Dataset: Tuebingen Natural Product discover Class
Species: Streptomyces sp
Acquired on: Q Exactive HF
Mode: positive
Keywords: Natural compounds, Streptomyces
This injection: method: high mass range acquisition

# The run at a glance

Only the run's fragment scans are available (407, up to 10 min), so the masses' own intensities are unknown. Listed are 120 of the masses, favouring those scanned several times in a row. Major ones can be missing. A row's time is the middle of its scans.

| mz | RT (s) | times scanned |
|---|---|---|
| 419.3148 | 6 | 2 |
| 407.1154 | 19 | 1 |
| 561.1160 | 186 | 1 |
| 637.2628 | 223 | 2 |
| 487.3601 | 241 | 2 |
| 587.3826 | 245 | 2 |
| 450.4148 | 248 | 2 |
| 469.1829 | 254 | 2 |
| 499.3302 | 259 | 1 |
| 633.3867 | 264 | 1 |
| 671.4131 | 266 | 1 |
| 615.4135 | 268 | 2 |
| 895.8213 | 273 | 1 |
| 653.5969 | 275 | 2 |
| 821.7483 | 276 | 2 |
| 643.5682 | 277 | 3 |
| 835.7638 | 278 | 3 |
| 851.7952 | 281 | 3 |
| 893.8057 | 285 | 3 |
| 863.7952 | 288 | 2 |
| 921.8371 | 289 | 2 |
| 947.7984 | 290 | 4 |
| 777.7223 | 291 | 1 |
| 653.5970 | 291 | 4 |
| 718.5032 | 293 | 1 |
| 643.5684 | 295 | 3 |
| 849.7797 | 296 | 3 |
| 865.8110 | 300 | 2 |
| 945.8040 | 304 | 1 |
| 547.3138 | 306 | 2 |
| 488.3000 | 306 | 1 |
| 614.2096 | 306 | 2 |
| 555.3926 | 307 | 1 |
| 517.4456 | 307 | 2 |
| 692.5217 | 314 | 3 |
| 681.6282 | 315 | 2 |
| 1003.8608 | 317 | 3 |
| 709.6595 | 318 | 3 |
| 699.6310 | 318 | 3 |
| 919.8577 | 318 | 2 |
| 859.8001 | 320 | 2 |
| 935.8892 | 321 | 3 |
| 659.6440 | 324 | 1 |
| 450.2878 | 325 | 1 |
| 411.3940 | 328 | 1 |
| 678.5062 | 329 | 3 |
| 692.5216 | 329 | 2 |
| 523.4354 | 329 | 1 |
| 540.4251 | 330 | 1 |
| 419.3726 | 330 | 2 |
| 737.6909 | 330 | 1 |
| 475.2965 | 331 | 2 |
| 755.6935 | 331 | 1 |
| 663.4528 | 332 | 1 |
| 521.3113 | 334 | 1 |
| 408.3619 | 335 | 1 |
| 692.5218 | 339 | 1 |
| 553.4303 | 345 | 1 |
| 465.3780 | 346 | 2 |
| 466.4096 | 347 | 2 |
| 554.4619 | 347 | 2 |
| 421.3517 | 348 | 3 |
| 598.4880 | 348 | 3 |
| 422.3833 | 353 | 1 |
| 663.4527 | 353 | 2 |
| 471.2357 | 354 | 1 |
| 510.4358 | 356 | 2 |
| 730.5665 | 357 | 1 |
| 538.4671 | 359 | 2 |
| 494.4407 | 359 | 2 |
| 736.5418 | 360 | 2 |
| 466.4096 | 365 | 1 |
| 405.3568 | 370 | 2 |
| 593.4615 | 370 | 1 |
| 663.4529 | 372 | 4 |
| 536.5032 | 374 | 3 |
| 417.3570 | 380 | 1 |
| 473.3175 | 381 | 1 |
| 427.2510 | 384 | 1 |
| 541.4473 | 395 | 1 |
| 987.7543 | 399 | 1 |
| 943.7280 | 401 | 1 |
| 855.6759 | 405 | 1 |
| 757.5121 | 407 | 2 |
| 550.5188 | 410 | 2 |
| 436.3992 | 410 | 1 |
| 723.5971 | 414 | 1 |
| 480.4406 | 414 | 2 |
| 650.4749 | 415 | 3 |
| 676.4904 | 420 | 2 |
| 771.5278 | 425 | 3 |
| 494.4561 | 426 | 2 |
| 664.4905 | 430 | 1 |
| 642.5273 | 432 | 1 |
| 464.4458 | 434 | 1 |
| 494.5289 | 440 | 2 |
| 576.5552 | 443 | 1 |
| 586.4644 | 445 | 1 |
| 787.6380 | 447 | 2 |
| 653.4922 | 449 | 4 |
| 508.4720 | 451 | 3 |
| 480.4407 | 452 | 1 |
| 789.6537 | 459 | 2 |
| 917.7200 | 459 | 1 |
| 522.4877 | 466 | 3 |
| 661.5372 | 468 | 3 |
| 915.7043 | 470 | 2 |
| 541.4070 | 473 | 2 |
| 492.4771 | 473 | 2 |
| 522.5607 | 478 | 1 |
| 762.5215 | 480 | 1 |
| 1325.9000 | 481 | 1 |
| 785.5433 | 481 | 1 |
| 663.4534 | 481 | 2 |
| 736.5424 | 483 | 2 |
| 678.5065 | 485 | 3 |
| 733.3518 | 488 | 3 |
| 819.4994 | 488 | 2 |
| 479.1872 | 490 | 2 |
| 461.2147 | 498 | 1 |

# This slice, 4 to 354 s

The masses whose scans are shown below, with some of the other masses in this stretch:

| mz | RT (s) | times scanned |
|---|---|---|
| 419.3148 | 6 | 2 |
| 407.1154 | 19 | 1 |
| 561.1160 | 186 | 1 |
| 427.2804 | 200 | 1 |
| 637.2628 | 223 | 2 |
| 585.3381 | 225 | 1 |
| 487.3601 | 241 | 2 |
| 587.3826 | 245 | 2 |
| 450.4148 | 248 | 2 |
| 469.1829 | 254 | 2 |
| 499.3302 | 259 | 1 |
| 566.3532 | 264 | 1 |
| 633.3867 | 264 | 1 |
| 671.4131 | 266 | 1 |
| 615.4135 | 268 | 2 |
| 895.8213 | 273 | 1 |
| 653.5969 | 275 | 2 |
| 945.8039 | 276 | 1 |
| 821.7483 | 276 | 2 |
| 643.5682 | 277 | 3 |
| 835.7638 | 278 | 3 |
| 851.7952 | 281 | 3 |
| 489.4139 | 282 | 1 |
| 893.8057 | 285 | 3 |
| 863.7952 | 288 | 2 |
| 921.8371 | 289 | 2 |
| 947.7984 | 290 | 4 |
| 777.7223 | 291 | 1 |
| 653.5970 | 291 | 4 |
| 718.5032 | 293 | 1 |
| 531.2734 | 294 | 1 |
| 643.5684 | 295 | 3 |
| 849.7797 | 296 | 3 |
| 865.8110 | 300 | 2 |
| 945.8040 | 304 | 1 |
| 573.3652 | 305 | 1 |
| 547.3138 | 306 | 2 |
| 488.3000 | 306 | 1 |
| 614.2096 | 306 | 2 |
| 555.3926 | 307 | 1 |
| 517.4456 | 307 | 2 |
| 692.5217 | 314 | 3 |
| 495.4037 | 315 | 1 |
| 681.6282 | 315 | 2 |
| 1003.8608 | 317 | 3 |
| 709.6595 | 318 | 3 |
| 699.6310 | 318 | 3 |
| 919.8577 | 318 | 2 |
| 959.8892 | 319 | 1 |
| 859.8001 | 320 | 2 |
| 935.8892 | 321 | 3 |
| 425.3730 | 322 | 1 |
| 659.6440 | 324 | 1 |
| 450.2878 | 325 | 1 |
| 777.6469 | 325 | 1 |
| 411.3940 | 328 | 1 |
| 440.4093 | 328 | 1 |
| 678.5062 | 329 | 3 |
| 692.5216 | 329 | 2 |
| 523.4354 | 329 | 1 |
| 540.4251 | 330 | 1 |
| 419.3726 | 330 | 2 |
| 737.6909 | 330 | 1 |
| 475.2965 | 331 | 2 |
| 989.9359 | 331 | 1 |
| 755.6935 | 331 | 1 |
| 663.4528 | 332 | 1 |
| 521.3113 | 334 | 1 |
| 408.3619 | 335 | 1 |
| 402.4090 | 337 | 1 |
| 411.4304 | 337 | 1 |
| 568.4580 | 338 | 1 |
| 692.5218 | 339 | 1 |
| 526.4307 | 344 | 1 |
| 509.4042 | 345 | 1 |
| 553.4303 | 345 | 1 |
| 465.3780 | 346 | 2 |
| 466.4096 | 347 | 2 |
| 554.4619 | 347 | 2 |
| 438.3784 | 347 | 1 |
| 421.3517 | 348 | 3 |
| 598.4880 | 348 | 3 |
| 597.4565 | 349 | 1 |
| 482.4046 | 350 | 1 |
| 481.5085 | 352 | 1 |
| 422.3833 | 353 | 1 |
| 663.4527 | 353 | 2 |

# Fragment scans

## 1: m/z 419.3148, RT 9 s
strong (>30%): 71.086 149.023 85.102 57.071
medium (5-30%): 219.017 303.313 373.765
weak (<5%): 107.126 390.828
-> Likely formula C26H42O4 ([M+H]+, ion C26H43O4+). Estimated probability 0.97.
Peak assignments: 149.023: C8H5O3+; 85.102: C6H13+; 71.086: C5H11+; 57.071: C4H9+

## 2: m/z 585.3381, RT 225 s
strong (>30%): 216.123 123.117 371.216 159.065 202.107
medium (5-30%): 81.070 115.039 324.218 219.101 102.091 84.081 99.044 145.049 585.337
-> Tentative composition C29H49N2O10+. Estimated probability 0.58.
Peak assignments: 585.337: precursor; 324.218: C18H30NO4+; 216.123: C10H18NO4+; 202.107: C9H16NO4+; 159.065: C7H11O4+; 145.049: C6H9O4+; 123.117: C9H15+; 115.039: C5H7O3+; 102.091: C5H12NO+; 99.044: C5H7O2+; 84.081: C5H10N+; 81.070: C6H9+

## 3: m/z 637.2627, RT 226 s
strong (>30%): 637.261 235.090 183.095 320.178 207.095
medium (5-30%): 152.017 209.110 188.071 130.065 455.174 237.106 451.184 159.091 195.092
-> By mass alone: 159.091 C10H11N2+, 130.065 C9H8N+. Possible markers: 130.065 (indole methylene).

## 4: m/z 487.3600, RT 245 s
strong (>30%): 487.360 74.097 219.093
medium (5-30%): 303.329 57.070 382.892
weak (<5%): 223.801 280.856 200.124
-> By mass alone: 74.097 C4H12N+, 57.070 C4H9+.

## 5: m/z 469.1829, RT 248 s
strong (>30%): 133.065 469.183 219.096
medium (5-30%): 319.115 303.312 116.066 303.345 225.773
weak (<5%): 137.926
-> Tentative composition C24H30NaO8+. Estimated probability 0.65.
Peak assignments: 469.183: precursor; 133.065: C9H9O+

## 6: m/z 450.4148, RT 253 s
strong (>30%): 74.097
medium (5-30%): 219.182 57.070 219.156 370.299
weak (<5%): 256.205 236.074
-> By mass alone: 74.097 C4H12N+, 57.070 C4H9+.

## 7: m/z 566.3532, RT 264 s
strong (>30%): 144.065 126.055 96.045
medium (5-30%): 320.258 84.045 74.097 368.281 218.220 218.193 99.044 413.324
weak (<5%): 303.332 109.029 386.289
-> Likely formula C27H51NO11 ([M+H]+, ion C27H52NO11+). Estimated probability 0.96.
Peak assignments: 368.281: C21H38NO4+; 144.065: C6H10NO3+; 126.055: C6H8NO2+; 109.029: C6H5O2+; 99.044: C5H7O2+; 96.045: C5H6NO+; 84.045: C4H6NO+; 74.097: C4H12N+

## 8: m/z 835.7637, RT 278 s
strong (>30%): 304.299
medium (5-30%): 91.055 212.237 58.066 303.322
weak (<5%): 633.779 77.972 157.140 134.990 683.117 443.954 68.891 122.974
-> By mass alone: 91.055 C7H7+, 58.066 C3H8N+. Possible markers: 91.055 (benzyl or tropylium).

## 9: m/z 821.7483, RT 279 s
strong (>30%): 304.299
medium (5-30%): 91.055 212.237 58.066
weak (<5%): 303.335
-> By mass alone: 91.055 C7H7+, 58.066 C3H8N+. Possible markers: 91.055 (benzyl or tropylium).

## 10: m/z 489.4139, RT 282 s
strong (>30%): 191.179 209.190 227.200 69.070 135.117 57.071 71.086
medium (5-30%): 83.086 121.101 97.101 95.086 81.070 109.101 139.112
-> Composition C28H57O6+; not identified further. Estimated probability 1.00.
Peak assignments: 227.200: C14H27O2+; 209.190: C14H25O+; 191.179: C14H23+; 139.112: C9H15O+; 135.117: C10H15+; 121.101: C9H13+; 109.101: C8H13+; 97.101: C7H13+; 95.086: C7H11+; 83.086: C6H11+; 81.070: C6H9+; 71.086: C5H11+; 69.070: C5H9+; 57.071: C4H9+

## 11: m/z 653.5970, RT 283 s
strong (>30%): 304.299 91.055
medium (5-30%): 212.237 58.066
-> Tentative formulas, best first: C43H77N2O2+, score 0.75. The first would be C43H76N2O2 as [M+H]+. Assuming C43H77N2O2+: fragments: 304.299 C21H38N+, 212.237 C14H30N+, 91.055 C7H7+, 58.066 C3H8N+.

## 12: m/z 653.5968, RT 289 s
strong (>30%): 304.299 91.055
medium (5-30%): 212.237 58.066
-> Tentative formulas, best first: C43H77N2O2+, score 0.63. The first would be C43H76N2O2 as [M+H]+. Assuming C43H77N2O2+: peaks explained: 304.299 C21H38N+, 212.237 C14H30N+, 91.055 C7H7+, 58.066 C3H8N+.

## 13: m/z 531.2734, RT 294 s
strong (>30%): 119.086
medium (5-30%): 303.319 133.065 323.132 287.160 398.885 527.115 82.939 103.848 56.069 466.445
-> By mass alone: 133.065 C9H9O+, 119.086 C9H11+. Tentative formulas, best first: C25H43N2O8S+, score 0.21.

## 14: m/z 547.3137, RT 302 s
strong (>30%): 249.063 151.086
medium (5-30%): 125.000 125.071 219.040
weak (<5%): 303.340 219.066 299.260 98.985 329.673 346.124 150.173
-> By mass alone: 151.086 C8H11N2O+, 125.071 C6H9N2O+.

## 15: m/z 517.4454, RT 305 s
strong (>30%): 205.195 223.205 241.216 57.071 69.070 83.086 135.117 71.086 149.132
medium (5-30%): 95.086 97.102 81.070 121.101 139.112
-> Composition C30H61O6+; not identified further. Estimated probability 0.99.
Peak assignments: 241.216: C15H29O2+; 223.205: C15H27O+; 205.195: C15H25+; 149.132: C11H17+; 139.112: C9H15O+; 135.117: C10H15+; 121.101: C9H13+; 97.102: C7H13+; 95.086: C7H11+; 83.086: C6H11+; 81.070: C6H9+; 71.086: C5H11+; 69.070: C5H9+; 57.071: C4H9+

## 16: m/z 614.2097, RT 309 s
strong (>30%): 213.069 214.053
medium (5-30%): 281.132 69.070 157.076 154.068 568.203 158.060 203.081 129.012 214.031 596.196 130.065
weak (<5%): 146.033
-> Level 4: C27H29F2N9O4S | [M+H]+.
Peak assignments: 568.203: C26H29FN8O4S+•; 158.060: C10H8NO+; 157.076: C10H9N2+; 130.065: C9H8N+; 69.070: C5H9+

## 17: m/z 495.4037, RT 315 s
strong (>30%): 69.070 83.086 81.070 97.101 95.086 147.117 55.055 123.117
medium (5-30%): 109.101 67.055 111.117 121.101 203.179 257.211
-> Tentative composition C30H55O5+. Estimated probability 0.65.
Peak assignments: 257.211: C15H29O3+; 203.179: C15H23+; 147.117: C11H15+; 123.117: C9H15+; 121.101: C9H13+; 111.117: C8H15+; 109.101: C8H13+; 97.101: C7H13+; 95.086: C7H11+; 83.086: C6H11+; 81.070: C6H9+; 69.070: C5H9+; 67.055: C5H7+; 55.055: C4H7+

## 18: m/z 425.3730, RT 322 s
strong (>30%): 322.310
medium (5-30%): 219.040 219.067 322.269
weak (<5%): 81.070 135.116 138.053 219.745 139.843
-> Tentative composition C25H49N2O3+.

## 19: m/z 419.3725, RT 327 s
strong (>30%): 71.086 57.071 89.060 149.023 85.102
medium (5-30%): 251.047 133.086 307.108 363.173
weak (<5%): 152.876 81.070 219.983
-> Tentative composition C24H51O5+. Estimated probability 0.65.
Chance of each structure for C24H50O5 [M+H]+: 2-[2-[2-(2-hexadecoxyethoxy)ethoxy]ethoxy]ethanol, CCCCCCCCCCCCCCCCOCCOCCOCCOCCO 49%; something else 51%
Peak assignments: 85.102: C6H13+; 81.070: C6H9+; 71.086: C5H11+; 57.071: C4H9+

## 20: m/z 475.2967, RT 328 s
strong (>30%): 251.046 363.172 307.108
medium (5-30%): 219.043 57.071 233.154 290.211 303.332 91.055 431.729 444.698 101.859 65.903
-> [M+H]+ of C28H43O4P; best candidate, uncertain: bis(2,4-ditert-butylphenyl) hydrogen phosphate, CC(C)(C)c1ccc(OP(=O)(O)Oc2ccc(C(C)(C)C)cc2C(C)(C)C)c(C(C)(C)C)c1. Estimated probability 0.55.
Chance of each structure for C28H43O4P [M+H]+: bis(2,4-ditert-butylphenyl) hydrogen phosphate, CC(C)(C)c1ccc(OP(=O)(O)Oc2ccc(C(C)(C)C)cc2C(C)(C)C)c(C(C)(C)C)c1 55%; something else 45%
Peak assignments: 363.172: C20H28O4P+; 251.046: C12H12O4P+; 91.055: C7H7+; 57.071: C4H9+

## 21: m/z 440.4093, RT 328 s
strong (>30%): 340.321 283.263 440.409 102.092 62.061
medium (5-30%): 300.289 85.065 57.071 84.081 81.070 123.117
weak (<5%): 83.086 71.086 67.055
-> Likely formula C27H53NO3 ([M+H]+, ion C27H54NO3+). Estimated probability 0.98.
Chance of each structure for C27H53NO3 [M+H]+: CCCCCCCCCCCCCCCC(=O)OCCN1C(C)(C)CC(O)CC1(C)C (in silico) 20%; something else 80%
Peak assignments: 440.409: precursor; 340.321: C21H42NO2+; 283.263: C18H35O2+; 123.117: C9H15+; 102.092: C5H12NO+; 85.065: C5H9O+; 84.081: C5H10N+; 83.086: C6H11+; 81.070: C6H9+; 62.061: C2H8NO+; 57.071: C4H9+

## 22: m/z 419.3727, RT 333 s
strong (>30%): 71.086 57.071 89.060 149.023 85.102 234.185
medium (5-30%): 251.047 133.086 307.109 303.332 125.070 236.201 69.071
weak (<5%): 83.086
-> Tentative composition C24H51O5+. Estimated probability 0.65.
Chance of each structure for C24H50O5 [M+H]+: 2-[2-[2-(2-hexadecoxyethoxy)ethoxy]ethoxy]ethanol, CCCCCCCCCCCCCCCCOCCOCCOCCOCCO 49%; something else 51%
Peak assignments: 85.102: C6H13+; 83.086: C6H11+; 71.086: C5H11+; 69.071: C5H9+; 57.071: C4H9+

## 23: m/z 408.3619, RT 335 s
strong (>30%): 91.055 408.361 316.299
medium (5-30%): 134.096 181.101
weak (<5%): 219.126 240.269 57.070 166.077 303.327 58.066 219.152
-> Composition C29H46N+; not identified further. Estimated probability 1.00.
Peak assignments: 408.361: precursor; 316.299: C22H38N+ (C7H8 lost); 181.101: C14H13+; 134.096: C9H12N+; 91.055: C7H7+

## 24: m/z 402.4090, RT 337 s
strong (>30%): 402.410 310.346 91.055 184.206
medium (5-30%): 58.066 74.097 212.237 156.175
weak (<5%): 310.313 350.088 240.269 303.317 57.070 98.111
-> Likely formula C28H52N ([M]+, ion C28H52N+). Estimated probability 0.92. Class: Benzene and substituted derivatives.
Chance of each structure for C28H52N [M]+: benzyl-didecyl-methylazanium, CCCCCCCCCC[N+](C)(CCCCCCCCCC)Cc1ccccc1 44%; benzyl-dimethyl-nonadecylazanium, CCCCCCCCCCCCCCCCCCC[N+](C)(C)Cc1ccccc1 7%; something else 49%
Peak assignments: 402.410: precursor; 310.346: C21H44N+ (C7H8 lost); 212.237: C14H30N+; 184.206: C12H26N+; 156.175: C10H22N+; 91.055: C7H7+; 74.097: C4H12N+; 58.066: C3H8N+

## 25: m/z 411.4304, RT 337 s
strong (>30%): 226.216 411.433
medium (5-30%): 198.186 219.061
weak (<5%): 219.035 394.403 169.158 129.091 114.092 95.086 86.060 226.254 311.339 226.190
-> Composition C26H55N2O+; not identified further. Estimated probability 0.98.
Peak assignments: 411.433: precursor; 226.216: C14H28NO+; 198.186: C12H24NO+; 169.158: C11H21O+

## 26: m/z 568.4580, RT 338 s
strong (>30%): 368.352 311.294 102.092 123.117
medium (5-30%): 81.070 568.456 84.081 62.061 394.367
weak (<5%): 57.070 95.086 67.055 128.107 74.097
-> Likely formula C33H61NO6 ([M+H]+, ion C33H62NO6+). Estimated probability 0.97. Class: Fatty Acyls.
Chance of each structure for C33H61NO6 [M+H]+: CCCCCCCCCCCCCCCCCC(=O)OCCN1C(C)(C)CC(OC(=O)CCC(=O)O)CC1(C)C (in silico) 22%; something else 78%
Peak assignments: 568.456: precursor; 368.352: C23H46NO2+; 311.294: C20H39O2+; 123.117: C9H15+; 102.092: C5H12NO+; 95.086: C7H11+; 84.081: C5H10N+; 81.070: C6H9+; 62.061: C2H8NO+; 57.070: C4H9+

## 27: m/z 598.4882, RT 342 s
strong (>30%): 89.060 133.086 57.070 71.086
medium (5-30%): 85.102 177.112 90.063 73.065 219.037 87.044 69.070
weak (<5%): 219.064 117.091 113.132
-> Tentatively CCCCCCCCCCCCCCCOCCOCCOCCOCCOCCOCCOCCOCCO or a related isomer (C31H64O9, [M+NH4]+). Estimated probability 0.63.
Peak assignments: 117.091: C6H13O2+; 87.044: C4H7O2+; 85.102: C6H13+; 73.065: C4H9O+; 71.086: C5H11+; 69.070: C5H9+; 57.070: C4H9+

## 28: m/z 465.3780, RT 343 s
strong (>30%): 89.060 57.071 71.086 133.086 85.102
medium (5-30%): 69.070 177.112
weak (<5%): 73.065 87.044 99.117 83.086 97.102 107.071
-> Composition C25H53O7+; not identified further. Estimated probability 1.00.
Peak assignments: 85.102: C6H13+; 73.065: C4H9O+; 71.086: C5H11+; 69.070: C5H9+; 57.071: C4H9+

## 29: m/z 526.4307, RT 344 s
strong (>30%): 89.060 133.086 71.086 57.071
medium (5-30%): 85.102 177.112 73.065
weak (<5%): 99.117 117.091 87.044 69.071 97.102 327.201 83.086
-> Tentatively CCCCCCCCCCCCCOCCOCCOCCOCCOCCOCCOCCO or a related isomer (C27H56O8, [M+NH4]+). Estimated probability 0.69. Class: Organooxygen compounds.
Peak assignments: 85.102: C6H13+; 73.065: C4H9O+; 71.086: C5H11+; 57.071: C4H9+

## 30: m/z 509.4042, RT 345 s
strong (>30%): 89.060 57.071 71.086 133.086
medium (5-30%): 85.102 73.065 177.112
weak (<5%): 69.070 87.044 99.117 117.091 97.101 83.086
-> Elutes with scan 29, and together they fit one molecule, C27H56O8, as [M+NH4]+ there and [M+H]+ here. So this ion is probably C27H57O8+.
Peak assignments: 87.044: C4H7O2+; 85.102: C6H13+; 73.065: C4H9O+; 71.086: C5H11+; 69.070: C5H9+; 57.071: C4H9+

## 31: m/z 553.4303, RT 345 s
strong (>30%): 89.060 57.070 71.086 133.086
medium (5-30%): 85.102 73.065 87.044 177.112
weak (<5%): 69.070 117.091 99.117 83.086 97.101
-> Composition C29H61O9+; not identified further. Estimated probability 0.99.
Peak assignments: 177.112: C8H17O4+; 133.086: C6H13O3+; 89.060: C4H9O2+; 87.044: C4H7O2+; 85.102: C6H13+; 73.065: C4H9O+; 71.086: C5H11+; 69.070: C5H9+; 57.070: C4H9+

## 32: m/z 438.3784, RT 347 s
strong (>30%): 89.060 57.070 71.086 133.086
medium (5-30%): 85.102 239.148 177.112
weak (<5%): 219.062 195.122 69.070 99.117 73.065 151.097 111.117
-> Likely formula C23H48O6 ([M+NH4]+, ion C23H52NO6+). Estimated probability 0.98. Class: Organooxygen compounds.
Peak assignments: 239.148: C10H23O6+; 85.102: C6H13+; 71.086: C5H11+; 57.070: C4H9+

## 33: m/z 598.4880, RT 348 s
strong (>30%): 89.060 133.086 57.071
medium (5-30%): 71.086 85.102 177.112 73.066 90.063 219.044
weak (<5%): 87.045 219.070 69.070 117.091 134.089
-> Tentatively CCCCCCCCCCCCCCCOCCOCCOCCOCCOCCOCCOCCOCCO or a related isomer (C31H64O9, [M+NH4]+). Estimated probability 0.63.
Peak assignments: 87.045: C4H7O2+; 85.102: C6H13+; 73.066: C4H9O+; 71.086: C5H11+; 57.071: C4H9+

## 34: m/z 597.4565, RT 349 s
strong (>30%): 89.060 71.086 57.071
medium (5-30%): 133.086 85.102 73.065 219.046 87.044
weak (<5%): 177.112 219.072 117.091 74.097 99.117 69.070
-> Composition C31H65O10+; not identified further. Estimated probability 0.99.
Peak assignments: 177.112: C8H17O4+; 133.086: C6H13O3+; 89.060: C4H9O2+; 87.044: C4H7O2+; 85.102: C6H13+; 73.065: C4H9O+; 71.086: C5H11+; 57.071: C4H9+

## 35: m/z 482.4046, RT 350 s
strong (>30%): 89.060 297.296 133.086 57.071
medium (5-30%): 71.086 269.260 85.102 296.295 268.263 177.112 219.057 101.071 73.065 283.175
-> Likely formula C25H52O7 ([M+NH4]+, ion C25H56NO7+). Estimated probability 0.93.
Chance of each structure for C25H52O7 [M+NH4]+: CCCCCCCCCCCCCOCCOCCOCCOCCOCCOCCO 48%; something else 52%
Peak assignments: 283.175: C12H27O7+; 85.102: C6H13+; 73.065: C4H9O+; 71.086: C5H11+; 57.071: C4H9+

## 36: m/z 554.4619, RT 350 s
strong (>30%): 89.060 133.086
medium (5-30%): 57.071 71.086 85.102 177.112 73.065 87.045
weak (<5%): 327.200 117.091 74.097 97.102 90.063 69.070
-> Tentatively CCCCCCCCCCCCCCCOCCOCCOCCOCCOCCOCCOCCO or a related isomer (C29H60O8, [M+NH4]+). Estimated probability 0.64. Class: Organooxygen compounds.
Peak assignments: 87.045: C4H7O2+; 85.102: C6H13+; 73.065: C4H9O+; 71.086: C5H11+; 57.071: C4H9+

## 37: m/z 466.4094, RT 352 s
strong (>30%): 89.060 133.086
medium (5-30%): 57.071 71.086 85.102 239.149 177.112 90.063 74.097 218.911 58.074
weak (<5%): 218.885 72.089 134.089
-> Tentatively CCCCCCCCCCCCCCCOCCOCCOCCOCCOCCO or a related isomer (C25H52O6, [M+NH4]+). Estimated probability 0.55. Class: Organooxygen compounds.
Peak assignments: 239.149: C10H23O6+; 85.102: C6H13+; 71.086: C5H11+; 57.071: C4H9+

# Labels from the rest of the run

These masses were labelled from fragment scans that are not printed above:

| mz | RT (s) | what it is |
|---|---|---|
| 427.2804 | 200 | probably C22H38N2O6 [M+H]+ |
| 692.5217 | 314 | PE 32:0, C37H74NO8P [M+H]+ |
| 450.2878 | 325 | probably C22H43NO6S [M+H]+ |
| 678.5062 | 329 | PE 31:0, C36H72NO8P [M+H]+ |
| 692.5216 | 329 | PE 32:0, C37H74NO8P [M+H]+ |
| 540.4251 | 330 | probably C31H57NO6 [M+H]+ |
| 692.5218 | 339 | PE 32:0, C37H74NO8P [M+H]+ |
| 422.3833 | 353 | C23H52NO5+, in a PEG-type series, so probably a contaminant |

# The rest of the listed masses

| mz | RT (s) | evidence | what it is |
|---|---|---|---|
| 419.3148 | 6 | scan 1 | probably C26H42O4 [M+H]+ |
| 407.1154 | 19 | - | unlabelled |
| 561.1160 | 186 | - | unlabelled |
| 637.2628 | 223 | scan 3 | unlabelled |
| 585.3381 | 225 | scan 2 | tentatively C29H49N2O10+ |
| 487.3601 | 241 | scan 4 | unlabelled |
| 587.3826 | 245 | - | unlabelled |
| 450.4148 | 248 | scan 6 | unlabelled |
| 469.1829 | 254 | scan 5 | tentatively C24H30NaO8+ |
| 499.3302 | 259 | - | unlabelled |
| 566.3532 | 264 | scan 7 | probably C27H51NO11 [M+H]+ |
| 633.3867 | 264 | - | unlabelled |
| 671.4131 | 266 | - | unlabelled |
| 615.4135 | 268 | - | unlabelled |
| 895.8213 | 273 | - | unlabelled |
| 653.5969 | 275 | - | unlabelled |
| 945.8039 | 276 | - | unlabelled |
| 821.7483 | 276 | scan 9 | unlabelled |
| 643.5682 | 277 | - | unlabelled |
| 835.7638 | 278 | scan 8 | unlabelled |
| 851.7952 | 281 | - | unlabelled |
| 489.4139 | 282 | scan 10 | C28H57O6+ |
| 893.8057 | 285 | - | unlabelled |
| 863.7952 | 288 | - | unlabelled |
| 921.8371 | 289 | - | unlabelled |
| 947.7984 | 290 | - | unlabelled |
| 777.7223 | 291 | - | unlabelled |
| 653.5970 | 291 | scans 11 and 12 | unlabelled |
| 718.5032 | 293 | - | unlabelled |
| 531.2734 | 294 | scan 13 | unlabelled |
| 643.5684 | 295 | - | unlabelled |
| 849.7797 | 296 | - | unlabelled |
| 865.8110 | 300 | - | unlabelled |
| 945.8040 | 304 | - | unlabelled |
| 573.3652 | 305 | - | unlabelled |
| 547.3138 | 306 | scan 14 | unlabelled |
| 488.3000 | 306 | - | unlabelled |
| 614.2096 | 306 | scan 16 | probably C27H29F2N9O4S [M+H]+ |
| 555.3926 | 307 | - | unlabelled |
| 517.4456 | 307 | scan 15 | C30H61O6+ |
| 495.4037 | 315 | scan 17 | tentatively C30H55O5+ |
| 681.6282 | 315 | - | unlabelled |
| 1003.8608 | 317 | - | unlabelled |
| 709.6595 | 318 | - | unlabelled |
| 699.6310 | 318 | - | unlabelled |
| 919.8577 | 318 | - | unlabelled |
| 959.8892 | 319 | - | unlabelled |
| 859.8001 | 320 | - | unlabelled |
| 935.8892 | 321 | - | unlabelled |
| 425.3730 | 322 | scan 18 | tentatively C25H49N2O3+ |
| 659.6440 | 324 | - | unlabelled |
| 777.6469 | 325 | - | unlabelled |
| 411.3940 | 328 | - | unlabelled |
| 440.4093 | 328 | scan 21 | probably C27H53NO3 [M+H]+ |
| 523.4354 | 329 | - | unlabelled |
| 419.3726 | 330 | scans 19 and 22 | tentatively C24H51O5+ |
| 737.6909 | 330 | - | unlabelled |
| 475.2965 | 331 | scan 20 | tentatively bis(2,4-ditert-butylphenyl) hydrogen phosphate, C28H43O4P [M+H]+, usually a lab contaminant |
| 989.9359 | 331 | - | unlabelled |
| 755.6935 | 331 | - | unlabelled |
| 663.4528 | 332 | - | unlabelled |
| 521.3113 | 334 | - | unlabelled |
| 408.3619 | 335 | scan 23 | C29H46N+ |
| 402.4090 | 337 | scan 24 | probably C28H52N [M]+ |
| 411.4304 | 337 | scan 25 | C26H55N2O+ |
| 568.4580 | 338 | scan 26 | probably C33H61NO6 [M+H]+ |
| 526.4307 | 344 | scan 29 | tentatively CCCCCCCCCCCCCOCCOCCOCCOCCOCCOCCOCCO or an isomer, C27H56O8 [M+NH4]+, usually a lab contaminant |
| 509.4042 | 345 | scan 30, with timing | probably [M+H]+ of the molecule that gives 526.4307 (tentatively CCCCCCCCCCCCCOCCOCCOCCOCCOCCOCCOCCO or an isomer), usually a lab contaminant |
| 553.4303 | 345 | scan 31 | C29H61O9+, in a PEG-type series, so probably a contaminant |
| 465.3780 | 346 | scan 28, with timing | probably [M+H]+ of the molecule that gives 482.4046 (C25H52O7) |
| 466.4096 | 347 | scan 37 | tentatively CCCCCCCCCCCCCCCOCCOCCOCCOCCOCCO or an isomer, C25H52O6 [M+NH4]+, usually a lab contaminant |
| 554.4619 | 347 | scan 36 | tentatively CCCCCCCCCCCCCCCOCCOCCOCCOCCOCCOCCOCCO or an isomer, C29H60O8 [M+NH4]+, usually a lab contaminant |
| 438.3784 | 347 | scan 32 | probably C23H48O6 [M+NH4]+ |
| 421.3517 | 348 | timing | probably [M+H]+ of the molecule that gives 438.3784 (C23H48O6) |
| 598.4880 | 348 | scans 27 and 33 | tentatively CCCCCCCCCCCCCCCOCCOCCOCCOCCOCCOCCOCCOCCO or an isomer, C31H64O9 [M+NH4]+, usually a lab contaminant |
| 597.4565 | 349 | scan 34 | C31H65O10+, in a PEG-type series, so probably a contaminant |
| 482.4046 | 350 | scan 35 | probably C25H52O7 [M+NH4]+ |
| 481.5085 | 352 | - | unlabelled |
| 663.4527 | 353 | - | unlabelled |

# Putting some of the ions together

- At 344 s, 2 masses probably come from one molecule, tentatively CCCCCCCCCCCCCOCCOCCOCCOCCOCCOCCOCCO or an isomer (C27H56O8), usually a lab contaminant: 526.4307 [M+NH4]+ and 509.4042 [M+H]+.
- At 347 s, 2 masses probably come from one molecule, C23H48O6: 438.3784 [M+NH4]+ and 421.3517 [M+H]+.
- At 350 s, 2 masses probably come from one molecule, C25H52O7: 482.4046 [M+NH4]+ and 465.3780 [M+H]+.